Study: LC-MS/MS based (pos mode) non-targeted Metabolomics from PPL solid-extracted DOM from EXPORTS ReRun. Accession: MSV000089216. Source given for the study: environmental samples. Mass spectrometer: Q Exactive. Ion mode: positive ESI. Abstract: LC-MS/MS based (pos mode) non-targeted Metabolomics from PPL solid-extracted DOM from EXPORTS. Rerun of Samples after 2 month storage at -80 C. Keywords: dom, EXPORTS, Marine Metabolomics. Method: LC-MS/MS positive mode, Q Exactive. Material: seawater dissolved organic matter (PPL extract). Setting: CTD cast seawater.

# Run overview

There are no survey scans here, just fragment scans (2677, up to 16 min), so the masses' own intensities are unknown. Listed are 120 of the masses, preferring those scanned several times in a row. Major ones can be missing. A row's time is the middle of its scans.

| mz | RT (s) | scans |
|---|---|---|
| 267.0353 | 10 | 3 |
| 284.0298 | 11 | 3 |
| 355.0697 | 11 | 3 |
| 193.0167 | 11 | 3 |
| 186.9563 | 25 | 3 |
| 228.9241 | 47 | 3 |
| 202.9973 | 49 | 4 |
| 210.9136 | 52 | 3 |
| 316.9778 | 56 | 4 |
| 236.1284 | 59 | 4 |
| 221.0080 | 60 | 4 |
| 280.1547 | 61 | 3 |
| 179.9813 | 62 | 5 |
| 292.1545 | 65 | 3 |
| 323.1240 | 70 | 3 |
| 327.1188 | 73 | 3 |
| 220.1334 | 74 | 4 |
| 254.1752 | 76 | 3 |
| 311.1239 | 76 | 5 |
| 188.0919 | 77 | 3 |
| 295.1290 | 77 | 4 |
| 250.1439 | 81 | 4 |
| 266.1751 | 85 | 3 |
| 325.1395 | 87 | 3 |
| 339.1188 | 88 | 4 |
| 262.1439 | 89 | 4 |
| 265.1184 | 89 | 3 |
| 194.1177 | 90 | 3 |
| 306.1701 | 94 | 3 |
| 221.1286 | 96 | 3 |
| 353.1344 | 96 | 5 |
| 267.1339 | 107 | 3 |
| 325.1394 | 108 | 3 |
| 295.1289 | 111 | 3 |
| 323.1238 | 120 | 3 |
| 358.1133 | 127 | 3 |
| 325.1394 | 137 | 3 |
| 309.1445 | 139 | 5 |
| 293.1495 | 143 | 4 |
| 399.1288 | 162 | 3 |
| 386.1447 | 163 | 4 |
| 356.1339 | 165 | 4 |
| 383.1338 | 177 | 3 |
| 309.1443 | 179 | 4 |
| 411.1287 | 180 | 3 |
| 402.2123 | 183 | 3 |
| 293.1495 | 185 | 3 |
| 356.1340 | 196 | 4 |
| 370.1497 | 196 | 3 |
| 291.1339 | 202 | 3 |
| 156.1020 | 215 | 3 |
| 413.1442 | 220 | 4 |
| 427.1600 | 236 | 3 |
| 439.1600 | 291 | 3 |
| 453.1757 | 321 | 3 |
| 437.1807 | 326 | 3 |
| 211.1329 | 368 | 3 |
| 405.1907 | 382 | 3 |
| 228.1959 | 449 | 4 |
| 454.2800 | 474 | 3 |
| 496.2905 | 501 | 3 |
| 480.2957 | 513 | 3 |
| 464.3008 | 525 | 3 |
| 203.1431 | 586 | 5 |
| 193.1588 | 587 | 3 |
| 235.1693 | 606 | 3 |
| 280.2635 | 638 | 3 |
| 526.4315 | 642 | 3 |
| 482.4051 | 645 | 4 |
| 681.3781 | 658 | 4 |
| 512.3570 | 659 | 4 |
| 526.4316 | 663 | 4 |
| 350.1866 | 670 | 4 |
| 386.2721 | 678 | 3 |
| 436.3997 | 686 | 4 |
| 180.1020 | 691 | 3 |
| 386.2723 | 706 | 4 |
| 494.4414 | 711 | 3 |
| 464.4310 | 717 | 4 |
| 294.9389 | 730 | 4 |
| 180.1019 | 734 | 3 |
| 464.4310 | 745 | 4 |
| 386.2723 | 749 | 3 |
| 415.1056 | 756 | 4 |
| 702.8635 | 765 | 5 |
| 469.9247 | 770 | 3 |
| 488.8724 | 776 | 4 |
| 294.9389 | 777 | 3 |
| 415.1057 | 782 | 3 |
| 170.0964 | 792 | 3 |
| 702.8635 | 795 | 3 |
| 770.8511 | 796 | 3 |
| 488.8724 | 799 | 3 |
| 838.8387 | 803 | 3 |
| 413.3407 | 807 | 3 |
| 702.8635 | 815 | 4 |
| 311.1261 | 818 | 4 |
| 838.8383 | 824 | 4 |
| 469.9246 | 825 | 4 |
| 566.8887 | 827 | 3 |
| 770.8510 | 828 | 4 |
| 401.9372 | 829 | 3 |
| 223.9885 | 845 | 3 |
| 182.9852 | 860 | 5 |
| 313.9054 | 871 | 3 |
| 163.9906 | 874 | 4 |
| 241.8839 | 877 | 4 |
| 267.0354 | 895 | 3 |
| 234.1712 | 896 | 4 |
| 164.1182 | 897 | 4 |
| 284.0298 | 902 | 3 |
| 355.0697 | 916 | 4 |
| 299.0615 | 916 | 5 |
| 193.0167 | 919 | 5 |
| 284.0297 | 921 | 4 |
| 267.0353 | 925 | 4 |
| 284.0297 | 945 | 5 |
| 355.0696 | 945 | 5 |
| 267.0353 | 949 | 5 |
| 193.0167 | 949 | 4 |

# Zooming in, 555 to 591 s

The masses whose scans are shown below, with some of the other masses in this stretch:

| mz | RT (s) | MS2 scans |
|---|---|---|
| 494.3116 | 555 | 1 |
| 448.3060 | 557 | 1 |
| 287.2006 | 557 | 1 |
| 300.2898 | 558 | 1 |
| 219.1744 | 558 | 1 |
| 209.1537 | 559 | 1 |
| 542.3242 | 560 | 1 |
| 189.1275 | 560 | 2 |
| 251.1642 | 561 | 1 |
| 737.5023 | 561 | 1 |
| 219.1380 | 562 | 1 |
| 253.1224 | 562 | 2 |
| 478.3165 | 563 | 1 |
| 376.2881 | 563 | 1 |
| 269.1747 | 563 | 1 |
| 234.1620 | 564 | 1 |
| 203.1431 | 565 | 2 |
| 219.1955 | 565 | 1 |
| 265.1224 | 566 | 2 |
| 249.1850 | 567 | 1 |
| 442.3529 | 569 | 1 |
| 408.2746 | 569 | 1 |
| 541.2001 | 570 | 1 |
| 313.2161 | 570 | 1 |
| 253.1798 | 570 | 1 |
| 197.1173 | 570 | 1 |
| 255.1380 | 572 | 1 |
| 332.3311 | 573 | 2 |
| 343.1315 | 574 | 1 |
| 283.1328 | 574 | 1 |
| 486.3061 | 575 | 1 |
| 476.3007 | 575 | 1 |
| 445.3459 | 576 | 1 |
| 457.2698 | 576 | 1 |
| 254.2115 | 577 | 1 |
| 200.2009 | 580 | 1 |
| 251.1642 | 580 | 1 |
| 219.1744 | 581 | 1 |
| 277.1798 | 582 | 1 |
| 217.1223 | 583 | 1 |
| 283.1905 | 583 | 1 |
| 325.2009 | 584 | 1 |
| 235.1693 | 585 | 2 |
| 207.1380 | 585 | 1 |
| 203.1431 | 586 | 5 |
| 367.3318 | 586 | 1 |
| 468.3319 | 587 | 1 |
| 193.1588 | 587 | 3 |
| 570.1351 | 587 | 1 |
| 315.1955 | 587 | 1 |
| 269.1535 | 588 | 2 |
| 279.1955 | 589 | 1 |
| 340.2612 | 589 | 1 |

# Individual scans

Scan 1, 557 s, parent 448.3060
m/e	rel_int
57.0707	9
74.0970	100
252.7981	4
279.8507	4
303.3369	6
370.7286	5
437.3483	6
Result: Tentative composition C26H42NO5+.
Peak formulas, by exact mass: m/z 74.0970 C4H12N+ | m/z 57.0707 C4H9+

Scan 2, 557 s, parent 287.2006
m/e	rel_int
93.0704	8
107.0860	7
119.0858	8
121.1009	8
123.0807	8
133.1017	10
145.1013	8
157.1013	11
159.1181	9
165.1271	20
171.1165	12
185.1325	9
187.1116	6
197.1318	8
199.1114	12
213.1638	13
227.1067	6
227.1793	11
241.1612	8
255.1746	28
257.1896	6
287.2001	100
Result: Ion formula C19H27O2+; adduct and structure open.
Peak formulas, by exact mass: m/z 287.2001 C19H27O2+ (precursor) | m/z 255.1746 C18H23O+ loss of CH4O | m/z 227.1793 C17H23+ loss of C2H4O2 | m/z 213.1638 C16H21+ loss of C3H6O2 | m/z 199.1114 C14H15O+ loss of C5H12O | m/z 187.1116 C13H15O+ loss of C6H12O | m/z 185.1325 C14H17+ loss of C5H10O2 | m/z 171.1165 C13H15+ loss of C6H12O2 | m/z 165.1271 C11H17O+ loss of C8H10O | m/z 159.1181 C12H15+ loss of C7H12O2 | m/z 157.1013 C12H13+ loss of C7H14O2 | m/z 145.1013 C11H13+ loss of C8H14O2 | m/z 133.1017 C10H13+ loss of C9H14O2 | m/z 123.0807 C8H11O+ loss of C11H16O | m/z 121.1009 C9H13+ loss of C10H14O2 | m/z 119.0858 C9H11+ loss of C10H16O2 | m/z 107.0860 C8H11+ loss of C11H16O2 | m/z 93.0704 C7H9+ loss of C12H18O2

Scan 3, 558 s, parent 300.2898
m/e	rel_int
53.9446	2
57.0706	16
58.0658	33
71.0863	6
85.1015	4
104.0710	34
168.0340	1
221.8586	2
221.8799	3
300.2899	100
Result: Ion formula C18H38NO2+; adduct and structure open.
Peak formulas, by exact mass: m/z 300.2899 C18H38NO2+ (precursor) | m/z 104.0710 C4H10NO2+ loss of C14H28 | m/z 85.1015 C6H13+ | m/z 71.0863 C5H11+ | m/z 58.0658 C3H8N+ | m/z 57.0706 C4H9+
Candidates, with the chance of each: laurcetium, CCCCCCCCCCCC[N+](C)(C)CC(=O)OCC as [M]+, p=6% | carboxymethyl-dimethyl-tetradecylazanium, CCCCCCCCCCCCCC[N+](C)(C)CC(=O)O as [M+H]+, p=4% | other, p=90%

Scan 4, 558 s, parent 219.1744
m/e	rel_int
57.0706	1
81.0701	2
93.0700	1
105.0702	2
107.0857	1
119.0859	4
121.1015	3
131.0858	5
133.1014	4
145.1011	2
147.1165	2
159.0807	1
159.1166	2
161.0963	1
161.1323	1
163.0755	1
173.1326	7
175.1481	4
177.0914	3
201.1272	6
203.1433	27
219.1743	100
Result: Ion formula C15H23O+; adduct and structure open.
Peak formulas, by exact mass: m/z 219.1743 C15H23O+ (precursor) | m/z 203.1433 C14H19O+ loss of CH4 | m/z 175.1481 C13H19+ loss of C2H4O | m/z 173.1326 C13H17+ loss of C2H6O | m/z 161.1323 C12H17+ loss of C3H6O | m/z 161.0963 C11H13O+ loss of C4H10 | m/z 159.1166 C12H15+ loss of C3H8O | m/z 147.1165 C11H15+ loss of C4H8O | m/z 145.1011 C11H13+ loss of C4H10O | m/z 133.1014 C10H13+ loss of C5H10O | m/z 131.0858 C10H11+ loss of C5H12O | m/z 121.1015 C9H13+ loss of C6H10O | m/z 119.0859 C9H11+ loss of C6H12O | m/z 107.0857 C8H11+ loss of C7H12O | m/z 105.0702 C8H9+ loss of C7H14O | m/z 93.0700 C7H9+ loss of C8H14O | m/z 81.0701 C6H9+ loss of C9H14O | m/z 57.0706 C4H9+ loss of C11H14O

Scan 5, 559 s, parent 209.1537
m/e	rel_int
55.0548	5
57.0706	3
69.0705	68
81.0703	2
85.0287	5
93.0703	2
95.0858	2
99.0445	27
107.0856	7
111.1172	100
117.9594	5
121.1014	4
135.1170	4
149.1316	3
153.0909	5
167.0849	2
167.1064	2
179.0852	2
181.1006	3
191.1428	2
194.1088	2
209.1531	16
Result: Ion formula C13H21O2+; adduct and structure open.
Peak formulas, by exact mass: m/z 209.1531 C13H21O2+ (precursor) | m/z 153.0909 C9H13O2+ loss of C4H8 | m/z 135.1170 C10H15+ loss of C3H6O2 | m/z 121.1014 C9H13+ loss of C4H8O2 | m/z 111.1172 C8H15+ loss of C5H6O2 | m/z 107.0856 C8H11+ loss of C5H10O2 | m/z 99.0445 C5H7O2+ loss of C8H14 | m/z 85.0287 C4H5O2+ loss of C9H16 | m/z 69.0705 C5H9+ loss of C8H12O2 | m/z 55.0548 C4H7+ loss of C9H14O2

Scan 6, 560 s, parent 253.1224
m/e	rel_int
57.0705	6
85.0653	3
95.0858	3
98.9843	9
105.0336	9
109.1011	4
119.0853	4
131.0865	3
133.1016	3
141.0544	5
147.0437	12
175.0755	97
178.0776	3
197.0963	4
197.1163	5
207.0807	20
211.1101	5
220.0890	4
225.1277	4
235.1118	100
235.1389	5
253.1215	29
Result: Likely formula C17H16O2 ([M+H]+, ion C17H17O2+).
Peak formulas, by exact mass: m/z 253.1215 C17H17O2+ (precursor) | m/z 235.1118 C17H15O+ loss of H2O | m/z 207.0807 C15H11O+ loss of C2H6O | m/z 175.0755 C11H11O2+ loss of C6H6 | m/z 147.0437 C9H7O2+ loss of C8H10 | m/z 105.0336 C7H5O+ loss of C10H12O | m/z 57.0705 C4H9+ loss of C13H8O2

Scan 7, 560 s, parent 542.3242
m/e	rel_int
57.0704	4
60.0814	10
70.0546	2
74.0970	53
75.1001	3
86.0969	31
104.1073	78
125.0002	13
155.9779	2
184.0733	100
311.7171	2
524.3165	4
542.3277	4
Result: LPC 20:5, C28H48NO7P, [M+H]+; lysophosphatidylcholine by its class-specific fragments.
Peak formulas, by exact mass: m/z 542.3277 C28H49NO7P+ (precursor) | m/z 184.0733 C5H15NO4P+ | m/z 125.0002 C2H6O4P+ | m/z 104.1073 C5H14NO+ | m/z 86.0969 C5H12N+ | m/z 74.0970 C4H12N+ | m/z 60.0814 C3H10N+ | m/z 57.0704 C4H9+

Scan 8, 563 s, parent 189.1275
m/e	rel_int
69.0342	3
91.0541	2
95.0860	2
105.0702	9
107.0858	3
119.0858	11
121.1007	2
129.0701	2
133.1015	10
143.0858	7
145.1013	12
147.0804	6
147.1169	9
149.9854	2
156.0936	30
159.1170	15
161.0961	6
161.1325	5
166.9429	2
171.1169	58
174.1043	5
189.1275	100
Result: Ion formula C13H17O+; adduct and structure open.
Peak formulas, by exact mass: m/z 189.1275 C13H17O+ (precursor) | m/z 171.1169 C13H15+ loss of H2O | m/z 161.1325 C12H17+ loss of CO | m/z 161.0961 C11H13O+ loss of C2H4 | m/z 159.1170 C12H15+ loss of CH2O | m/z 156.0936 C12H12+• | m/z 147.1169 C11H15+ loss of C2H2O | m/z 147.0804 C10H11O+ loss of C3H6 | m/z 145.1013 C11H13+ loss of C2H4O | m/z 143.0858 C11H11+ loss of C2H6O | m/z 133.1015 C10H13+ loss of C3H4O | m/z 129.0701 C10H9+ loss of C3H8O | m/z 121.1007 C9H13+ loss of C4H4O | m/z 119.0858 C9H11+ loss of C4H6O | m/z 107.0858 C8H11+ loss of C5H6O | m/z 105.0702 C8H9+ loss of C5H8O | m/z 69.0342 C4H5O+ loss of C9H12

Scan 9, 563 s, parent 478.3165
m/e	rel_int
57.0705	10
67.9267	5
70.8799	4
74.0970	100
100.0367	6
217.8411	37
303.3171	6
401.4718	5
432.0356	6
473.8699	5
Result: By mass alone: 74.0970 C4H12N+, 57.0705 C4H9+. No confident formula. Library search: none.

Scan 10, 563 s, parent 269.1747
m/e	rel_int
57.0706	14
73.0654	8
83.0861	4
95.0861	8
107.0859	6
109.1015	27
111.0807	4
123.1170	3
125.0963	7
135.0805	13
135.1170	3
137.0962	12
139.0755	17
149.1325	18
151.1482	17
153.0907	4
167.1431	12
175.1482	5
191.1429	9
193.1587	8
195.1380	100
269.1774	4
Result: Likely formula C15H24O4 ([M+H]+, ion C15H25O4+).
Peak formulas, by exact mass: m/z 269.1774 C15H25O4+ (precursor) | m/z 195.1380 C12H19O2+ loss of C3H6O2 | m/z 193.1587 C13H21O+ loss of C2H4O3 | m/z 191.1429 C13H19O+ loss of C2H6O3 | m/z 175.1482 C13H19+ loss of C2H6O4 | m/z 167.1431 C11H19O+ loss of C4H6O3 | m/z 151.1482 C11H19+ loss of C4H6O4 | m/z 149.1325 C11H17+ loss of C4H8O4 | m/z 139.0755 C8H11O2+ loss of C7H14O2 | m/z 137.0962 C9H13O+ loss of C6H12O3 | m/z 135.0805 C9H11O+ loss of C6H14O3 | m/z 125.0963 C8H13O+ loss of C7H12O3 | m/z 111.0807 C7H11O+ loss of C8H14O3 | m/z 109.1015 C8H13+ loss of C7H12O4 | m/z 107.0859 C8H11+ loss of C7H14O4 | m/z 95.0861 C7H11+ loss of C8H14O4 | m/z 73.0654 C4H9O+ loss of C11H16O3 | m/z 57.0706 C4H9+

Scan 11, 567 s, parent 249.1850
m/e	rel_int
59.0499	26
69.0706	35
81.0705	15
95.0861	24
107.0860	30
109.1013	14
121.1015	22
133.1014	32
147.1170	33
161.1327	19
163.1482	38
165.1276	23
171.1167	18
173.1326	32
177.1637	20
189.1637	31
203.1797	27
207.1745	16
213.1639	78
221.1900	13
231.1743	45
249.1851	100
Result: Ion formula C16H25O2+; adduct and structure open.
Peak formulas, by exact mass: m/z 249.1851 C16H25O2+ (precursor) | m/z 231.1743 C16H23O+ loss of H2O | m/z 221.1900 C15H25O+ loss of CO | m/z 213.1639 C16H21+ loss of 2 H2O | m/z 207.1745 C14H23O+ loss of C2H2O | m/z 203.1797 C15H23+ loss of CH2O2 | m/z 189.1637 C14H21+ loss of C2H4O2 | m/z 177.1637 C13H21+ loss of C3H4O2 | m/z 173.1326 C13H17+ loss of C3H8O2 | m/z 171.1167 C13H15+ | m/z 165.1276 C11H17O+ loss of C5H8O | m/z 163.1482 C12H19+ loss of C4H6O2 | m/z 161.1327 C12H17+ loss of C4H8O2 | m/z 147.1170 C11H15+ loss of C5H10O2 | m/z 133.1014 C10H13+ loss of C6H12O2 | m/z 121.1015 C9H13+ loss of C7H12O2 | m/z 109.1013 C8H13+ loss of C8H12O2 | m/z 107.0860 C8H11+ loss of C8H14O2 | m/z 95.0861 C7H11+ loss of C9H14O2 | m/z 81.0705 C6H9+ loss of C10H16O2 | m/z 69.0706 C5H9+ loss of C11H16O2 | m/z 59.0499 C3H7O+ loss of C13H18O

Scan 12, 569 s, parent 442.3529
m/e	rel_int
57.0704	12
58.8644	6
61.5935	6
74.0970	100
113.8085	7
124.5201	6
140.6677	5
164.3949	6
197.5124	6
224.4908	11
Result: Tentative composition C25H48NO5+.
Peak formulas, by exact mass: m/z 74.0970 C4H12N+ | m/z 57.0704 C4H9+

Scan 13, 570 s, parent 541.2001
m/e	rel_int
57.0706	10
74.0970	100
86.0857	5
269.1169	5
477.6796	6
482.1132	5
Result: By mass alone: 74.0970 C4H12N+. Candidate ion formulas, none certain: C28H33N2O7S+, score 0.13. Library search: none.

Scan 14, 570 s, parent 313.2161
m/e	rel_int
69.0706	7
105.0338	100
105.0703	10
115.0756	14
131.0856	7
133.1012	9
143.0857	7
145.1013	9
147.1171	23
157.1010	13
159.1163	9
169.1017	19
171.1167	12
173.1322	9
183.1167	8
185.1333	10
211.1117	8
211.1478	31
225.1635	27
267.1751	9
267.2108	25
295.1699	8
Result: Ion formula C21H29O2+; adduct and structure open.
Peak formulas, by exact mass: m/z 267.2108 C20H27+ loss of CH2O2 | m/z 267.1751 C19H23O+ loss of C2H6O | m/z 225.1635 C17H21+ loss of C4H8O2 | m/z 211.1478 C16H19+ loss of C5H10O2 | m/z 211.1117 C15H15O+ loss of C6H14O | m/z 185.1333 C14H17+ loss of C7H12O2 | m/z 183.1167 C14H15+ loss of C7H14O2 | m/z 173.1322 C13H17+ loss of C8H12O2 | m/z 171.1167 C13H15+ loss of C8H14O2 | m/z 169.1017 C13H13+ loss of C8H16O2 | m/z 157.1010 C12H13+ loss of C9H16O2 | m/z 147.1171 C11H15+ loss of C10H14O2 | m/z 145.1013 C11H13+ loss of C10H16O2 | m/z 143.0857 C11H11+ loss of C10H18O2 | m/z 133.1012 C10H13+ loss of C11H16O2 | m/z 131.0856 C10H11+ loss of C11H18O2 | m/z 115.0756 C6H11O2+ loss of C15H18 | m/z 105.0703 C8H9+ | m/z 105.0338 C7H5O+ | m/z 69.0706 C5H9+

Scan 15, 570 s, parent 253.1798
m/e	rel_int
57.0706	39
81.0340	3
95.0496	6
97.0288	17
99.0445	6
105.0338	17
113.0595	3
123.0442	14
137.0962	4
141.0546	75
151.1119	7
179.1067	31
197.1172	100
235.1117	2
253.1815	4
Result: Likely formula C15H24O3 ([M+H]+, ion C15H25O3+).
Peak formulas, by exact mass: m/z 253.1815 C15H25O3+ (precursor) | m/z 197.1172 C11H17O3+ loss of C4H8 | m/z 179.1067 C11H15O2+ loss of C4H10O | m/z 151.1119 C10H15O+ loss of C5H10O2 | m/z 141.0546 C7H9O3+ loss of C8H16 | m/z 123.0442 C7H7O2+ loss of C8H18O | m/z 105.0338 C7H5O+ | m/z 99.0445 C5H7O2+ loss of C10H18O | m/z 97.0288 C5H5O2+ loss of C10H20O | m/z 95.0496 C6H7O+ loss of C9H18O2 | m/z 57.0706 C4H9+ loss of C11H16O3
Candidates for C15H24O3 [M+H]+, with the chance of each: 5,7-ditert-butyl-8-oxabicyclo[3.2.1]octane-3,6-dione, CC(C)(C)C1C(=O)C2(C(C)(C)C)CC(=O)CC1O2, p=9% | CC(C)(C)CC(=O)C=CC=CC(=O)OC(C)(C)C (in silico), p=4% | other, p=87%

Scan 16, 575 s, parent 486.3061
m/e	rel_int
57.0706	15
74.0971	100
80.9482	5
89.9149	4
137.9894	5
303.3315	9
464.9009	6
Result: By mass alone: 74.0971 C4H12N+. Candidate ion formulas, none certain: C25H44NO8+, score 0.16. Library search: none.

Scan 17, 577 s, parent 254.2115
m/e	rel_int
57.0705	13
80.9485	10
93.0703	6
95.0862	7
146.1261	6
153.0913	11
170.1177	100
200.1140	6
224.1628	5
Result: Ion formula C15H28NO2+; adduct and structure open.
Peak formulas, by exact mass: m/z 170.1177 C9H16NO2+ loss of C6H12 | m/z 153.0913 C9H13O2+ loss of C6H15N | m/z 95.0862 C7H11+ loss of C8H17NO2 | m/z 93.0703 C7H9+ loss of C8H19NO2 | m/z 57.0705 C4H9+ loss of C11H19NO2

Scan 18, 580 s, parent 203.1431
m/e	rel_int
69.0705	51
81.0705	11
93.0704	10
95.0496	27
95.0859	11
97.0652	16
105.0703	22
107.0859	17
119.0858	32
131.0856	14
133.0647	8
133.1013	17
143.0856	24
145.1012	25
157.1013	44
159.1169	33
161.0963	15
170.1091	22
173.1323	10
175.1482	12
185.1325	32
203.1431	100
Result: Ion formula C14H19O+; adduct and structure open.
Peak formulas, by exact mass: m/z 203.1431 C14H19O+ (precursor) | m/z 185.1325 C14H17+ loss of H2O | m/z 175.1482 C13H19+ loss of CO | m/z 173.1323 C13H17+ loss of CH2O | m/z 170.1091 C13H14+• | m/z 161.0963 C11H13O+ loss of C3H6 | m/z 159.1169 C12H15+ loss of C2H4O | m/z 157.1013 C12H13+ loss of C2H6O | m/z 145.1012 C11H13+ loss of C3H6O | m/z 143.0856 C11H11+ loss of C3H8O | m/z 133.1013 C10H13+ loss of C4H6O | m/z 133.0647 C9H9O+ loss of C5H10 | m/z 131.0856 C10H11+ loss of C4H8O | m/z 119.0858 C9H11+ loss of C5H8O | m/z 107.0859 C8H11+ loss of C6H8O | m/z 105.0703 C8H9+ loss of C6H10O | m/z 97.0652 C6H9O+ loss of C8H10 | m/z 95.0859 C7H11+ loss of C7H8O | m/z 95.0496 C6H7O+ loss of C8H12 | m/z 93.0704 C7H9+ loss of C7H10O | m/z 81.0705 C6H9+ loss of C8H10O | m/z 69.0705 C5H9+ loss of C9H10O

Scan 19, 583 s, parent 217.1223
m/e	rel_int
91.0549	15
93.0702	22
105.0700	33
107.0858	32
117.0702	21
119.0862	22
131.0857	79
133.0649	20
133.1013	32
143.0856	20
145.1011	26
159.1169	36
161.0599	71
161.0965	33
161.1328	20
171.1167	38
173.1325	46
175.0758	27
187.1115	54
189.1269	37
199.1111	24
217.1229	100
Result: Ion formula C14H17O2+; adduct and structure open.
Peak formulas, by exact mass: m/z 217.1229 C14H17O2+ (precursor) | m/z 187.1115 C13H15O+ loss of CH2O | m/z 175.0758 C11H11O2+ loss of C3H6 | m/z 173.1325 C13H17+ loss of CO2 | m/z 171.1167 C13H15+ loss of CH2O2 | m/z 161.1328 C12H17+ loss of C2O2 | m/z 161.0965 C11H13O+ loss of C3H4O | m/z 161.0599 C10H9O2+ loss of C4H8 | m/z 159.1169 C12H15+ loss of C2H2O2 | m/z 145.1011 C11H13+ loss of C3H4O2 | m/z 143.0856 C11H11+ loss of C3H6O2 | m/z 133.1013 C10H13+ loss of C4H4O2 | m/z 133.0649 C9H9O+ loss of C5H8O | m/z 131.0857 C10H11+ loss of C4H6O2 | m/z 119.0862 C9H11+ loss of C5H6O2 | m/z 117.0702 C9H9+ loss of C5H8O2 | m/z 107.0858 C8H11+ loss of C6H6O2 | m/z 105.0700 C8H9+ loss of C6H8O2 | m/z 93.0702 C7H9+ loss of C7H8O2 | m/z 91.0549 C7H7+ loss of C7H10O2

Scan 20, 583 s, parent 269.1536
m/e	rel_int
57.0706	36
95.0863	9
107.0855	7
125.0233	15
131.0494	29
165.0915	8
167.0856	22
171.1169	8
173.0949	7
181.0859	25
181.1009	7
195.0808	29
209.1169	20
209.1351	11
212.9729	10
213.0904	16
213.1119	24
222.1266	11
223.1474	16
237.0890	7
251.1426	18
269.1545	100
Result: Ion formula C18H21O2+; adduct and structure open.

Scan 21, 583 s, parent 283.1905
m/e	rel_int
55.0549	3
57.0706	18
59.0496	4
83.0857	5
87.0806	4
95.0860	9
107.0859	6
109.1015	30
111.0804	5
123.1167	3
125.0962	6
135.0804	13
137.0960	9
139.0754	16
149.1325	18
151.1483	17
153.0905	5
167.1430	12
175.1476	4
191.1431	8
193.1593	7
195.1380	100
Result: Likely formula C16H26O4 ([M+H]+, ion C16H27O4+).
Peak formulas, by exact mass: m/z 195.1380 C12H19O2+ loss of C4H8O2 | m/z 193.1593 C13H21O+ loss of C3H6O3 | m/z 191.1431 C13H19O+ loss of C3H8O3 | m/z 167.1430 C11H19O+ loss of C5H8O3 | m/z 153.0905 C9H13O2+ loss of C7H14O2 | m/z 151.1483 C11H19+ loss of C5H8O4 | m/z 149.1325 C11H17+ loss of C5H10O4 | m/z 139.0754 C8H11O2+ loss of C8H16O2 | m/z 137.0960 C9H13O+ loss of C7H14O3 | m/z 135.0804 C9H11O+ loss of C7H16O3 | m/z 125.0962 C8H13O+ loss of C8H14O3 | m/z 111.0804 C7H11O+ loss of C9H16O3 | m/z 109.1015 C8H13+ loss of C8H14O4 | m/z 107.0859 C8H11+ loss of C8H16O4 | m/z 95.0860 C7H11+ loss of C9H16O4 | m/z 87.0806 C5H11O+ loss of C11H16O3 | m/z 83.0857 C6H11+ | m/z 59.0496 C3H7O+ | m/z 57.0706 C4H9+

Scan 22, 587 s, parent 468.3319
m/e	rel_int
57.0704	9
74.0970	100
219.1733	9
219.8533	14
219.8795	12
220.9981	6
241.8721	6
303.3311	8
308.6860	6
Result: By mass alone: 74.0970 C4H12N+, 57.0704 C4H9+. Candidate ion formulas, none certain: C26H46NO6+, score 0.42. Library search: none.

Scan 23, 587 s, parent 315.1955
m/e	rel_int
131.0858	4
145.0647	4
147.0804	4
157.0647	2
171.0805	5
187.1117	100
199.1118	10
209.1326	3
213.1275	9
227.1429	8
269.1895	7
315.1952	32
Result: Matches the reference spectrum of 1,4a-dimethyl-9-oxo-7-propan-2-yl-3,4,10,10a-tetrahydro-2H-phenanthrene-1-carboxylic acid. Formula C20H26O3, ion [M+H]+, structure CC12CCCC(C)(C(=O)O)C1CC(=O)c1cc(C(C)C)ccc12. Belongs to Prenol lipids.
Peak formulas, by exact mass: m/z 315.1952 C20H27O3+ (precursor) | m/z 227.1429 C16H19O+ loss of C4H8O2 | m/z 213.1275 C15H17O+ loss of C5H10O2 | m/z 209.1326 C16H17+ loss of C4H10O3 | m/z 199.1118 C14H15O+ loss of C6H12O2 | m/z 187.1117 C13H15O+ loss of C7H12O2 | m/z 171.0805 C12H11O+ loss of C8H16O2 | m/z 147.0804 C10H11O+ loss of C10H16O2 | m/z 145.0647 C10H9O+ loss of C10H18O2 | m/z 131.0858 C10H11+ loss of C10H16O3

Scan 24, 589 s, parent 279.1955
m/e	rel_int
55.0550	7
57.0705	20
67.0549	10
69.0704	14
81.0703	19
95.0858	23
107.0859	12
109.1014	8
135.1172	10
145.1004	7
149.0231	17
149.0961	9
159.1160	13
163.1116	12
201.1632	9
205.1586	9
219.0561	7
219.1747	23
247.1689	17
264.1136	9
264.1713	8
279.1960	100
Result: Ion formula C17H27O3+; adduct and structure open.
Peak formulas, by exact mass: m/z 279.1960 C17H27O3+ (precursor) | m/z 219.1747 C15H23O+ loss of C2H4O2 | m/z 205.1586 C14H21O+ loss of C3H6O2 | m/z 163.1116 C11H15O+ loss of C6H12O2 | m/z 149.0961 C10H13O+ loss of C7H14O2 | m/z 135.1172 C10H15+ loss of C7H12O3 | m/z 109.1014 C8H13+ loss of C9H14O3 | m/z 107.0859 C8H11+ loss of C9H16O3 | m/z 95.0858 C7H11+ loss of C10H16O3 | m/z 81.0703 C6H9+ loss of C11H18O3 | m/z 69.0704 C5H9+ | m/z 67.0549 C5H7+ | m/z 57.0705 C4H9+ | m/z 55.0550 C4H7+

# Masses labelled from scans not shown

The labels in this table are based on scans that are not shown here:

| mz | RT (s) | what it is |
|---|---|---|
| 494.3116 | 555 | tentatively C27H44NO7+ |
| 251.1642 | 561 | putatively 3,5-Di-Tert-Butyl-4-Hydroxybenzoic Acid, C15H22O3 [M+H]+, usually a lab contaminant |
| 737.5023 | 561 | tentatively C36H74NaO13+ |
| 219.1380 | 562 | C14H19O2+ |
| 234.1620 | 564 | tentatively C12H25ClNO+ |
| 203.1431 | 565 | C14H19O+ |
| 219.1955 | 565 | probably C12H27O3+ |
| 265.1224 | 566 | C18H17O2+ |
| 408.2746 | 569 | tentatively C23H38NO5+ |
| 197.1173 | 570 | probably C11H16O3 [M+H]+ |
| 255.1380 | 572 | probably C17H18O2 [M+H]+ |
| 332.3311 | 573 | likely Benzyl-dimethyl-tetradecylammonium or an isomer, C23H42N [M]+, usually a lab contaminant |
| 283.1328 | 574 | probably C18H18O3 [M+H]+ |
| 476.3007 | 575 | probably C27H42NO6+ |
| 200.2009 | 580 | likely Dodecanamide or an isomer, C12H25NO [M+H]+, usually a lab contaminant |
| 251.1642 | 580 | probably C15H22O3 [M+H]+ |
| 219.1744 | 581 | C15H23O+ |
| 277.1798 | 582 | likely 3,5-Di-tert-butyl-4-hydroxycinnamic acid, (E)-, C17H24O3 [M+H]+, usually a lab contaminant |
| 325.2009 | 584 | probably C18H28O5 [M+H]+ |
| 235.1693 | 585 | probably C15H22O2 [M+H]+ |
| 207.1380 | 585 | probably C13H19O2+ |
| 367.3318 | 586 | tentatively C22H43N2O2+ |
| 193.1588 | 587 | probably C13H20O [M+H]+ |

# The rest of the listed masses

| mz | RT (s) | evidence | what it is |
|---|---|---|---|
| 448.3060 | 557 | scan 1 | tentatively C26H42NO5+ |
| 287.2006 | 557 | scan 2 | C19H27O2+ |
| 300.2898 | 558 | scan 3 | C18H38NO2+ |
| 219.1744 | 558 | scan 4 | C15H23O+ |
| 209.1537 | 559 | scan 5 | C13H21O2+ |
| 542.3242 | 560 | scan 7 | LPC 20:5, C28H48NO7P [M+H]+ |
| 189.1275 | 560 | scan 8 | C13H17O+ |
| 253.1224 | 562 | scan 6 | probably C17H16O2 [M+H]+ |
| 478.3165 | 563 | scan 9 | unknown |
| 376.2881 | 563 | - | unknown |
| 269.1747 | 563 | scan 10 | probably C15H24O4 [M+H]+ |
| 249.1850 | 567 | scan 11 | C16H25O2+ |
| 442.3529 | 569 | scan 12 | tentatively C25H48NO5+ |
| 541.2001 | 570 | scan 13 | unknown |
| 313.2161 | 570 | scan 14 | C21H29O2+ |
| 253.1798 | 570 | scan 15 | probably C15H24O3 [M+H]+ |
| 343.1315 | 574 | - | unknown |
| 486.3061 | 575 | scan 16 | unknown |
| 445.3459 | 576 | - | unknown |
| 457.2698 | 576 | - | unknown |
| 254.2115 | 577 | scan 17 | C15H28NO2+ |
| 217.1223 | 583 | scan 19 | C14H17O2+ |
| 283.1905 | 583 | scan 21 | probably C16H26O4 [M+H]+ |
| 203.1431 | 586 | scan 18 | C14H19O+ |
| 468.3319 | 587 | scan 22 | unknown |
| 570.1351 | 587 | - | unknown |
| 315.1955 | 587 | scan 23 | putatively 1,4a-dimethyl-9-oxo-7-propan-2-yl-3,4,10,10a-tetrahydro-2H-phenanthrene-1-carboxylic acid, C20H26O3 [M+H]+ |
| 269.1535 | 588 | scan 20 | probably C18H21O2+ |
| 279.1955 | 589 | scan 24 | C17H27O3+ |
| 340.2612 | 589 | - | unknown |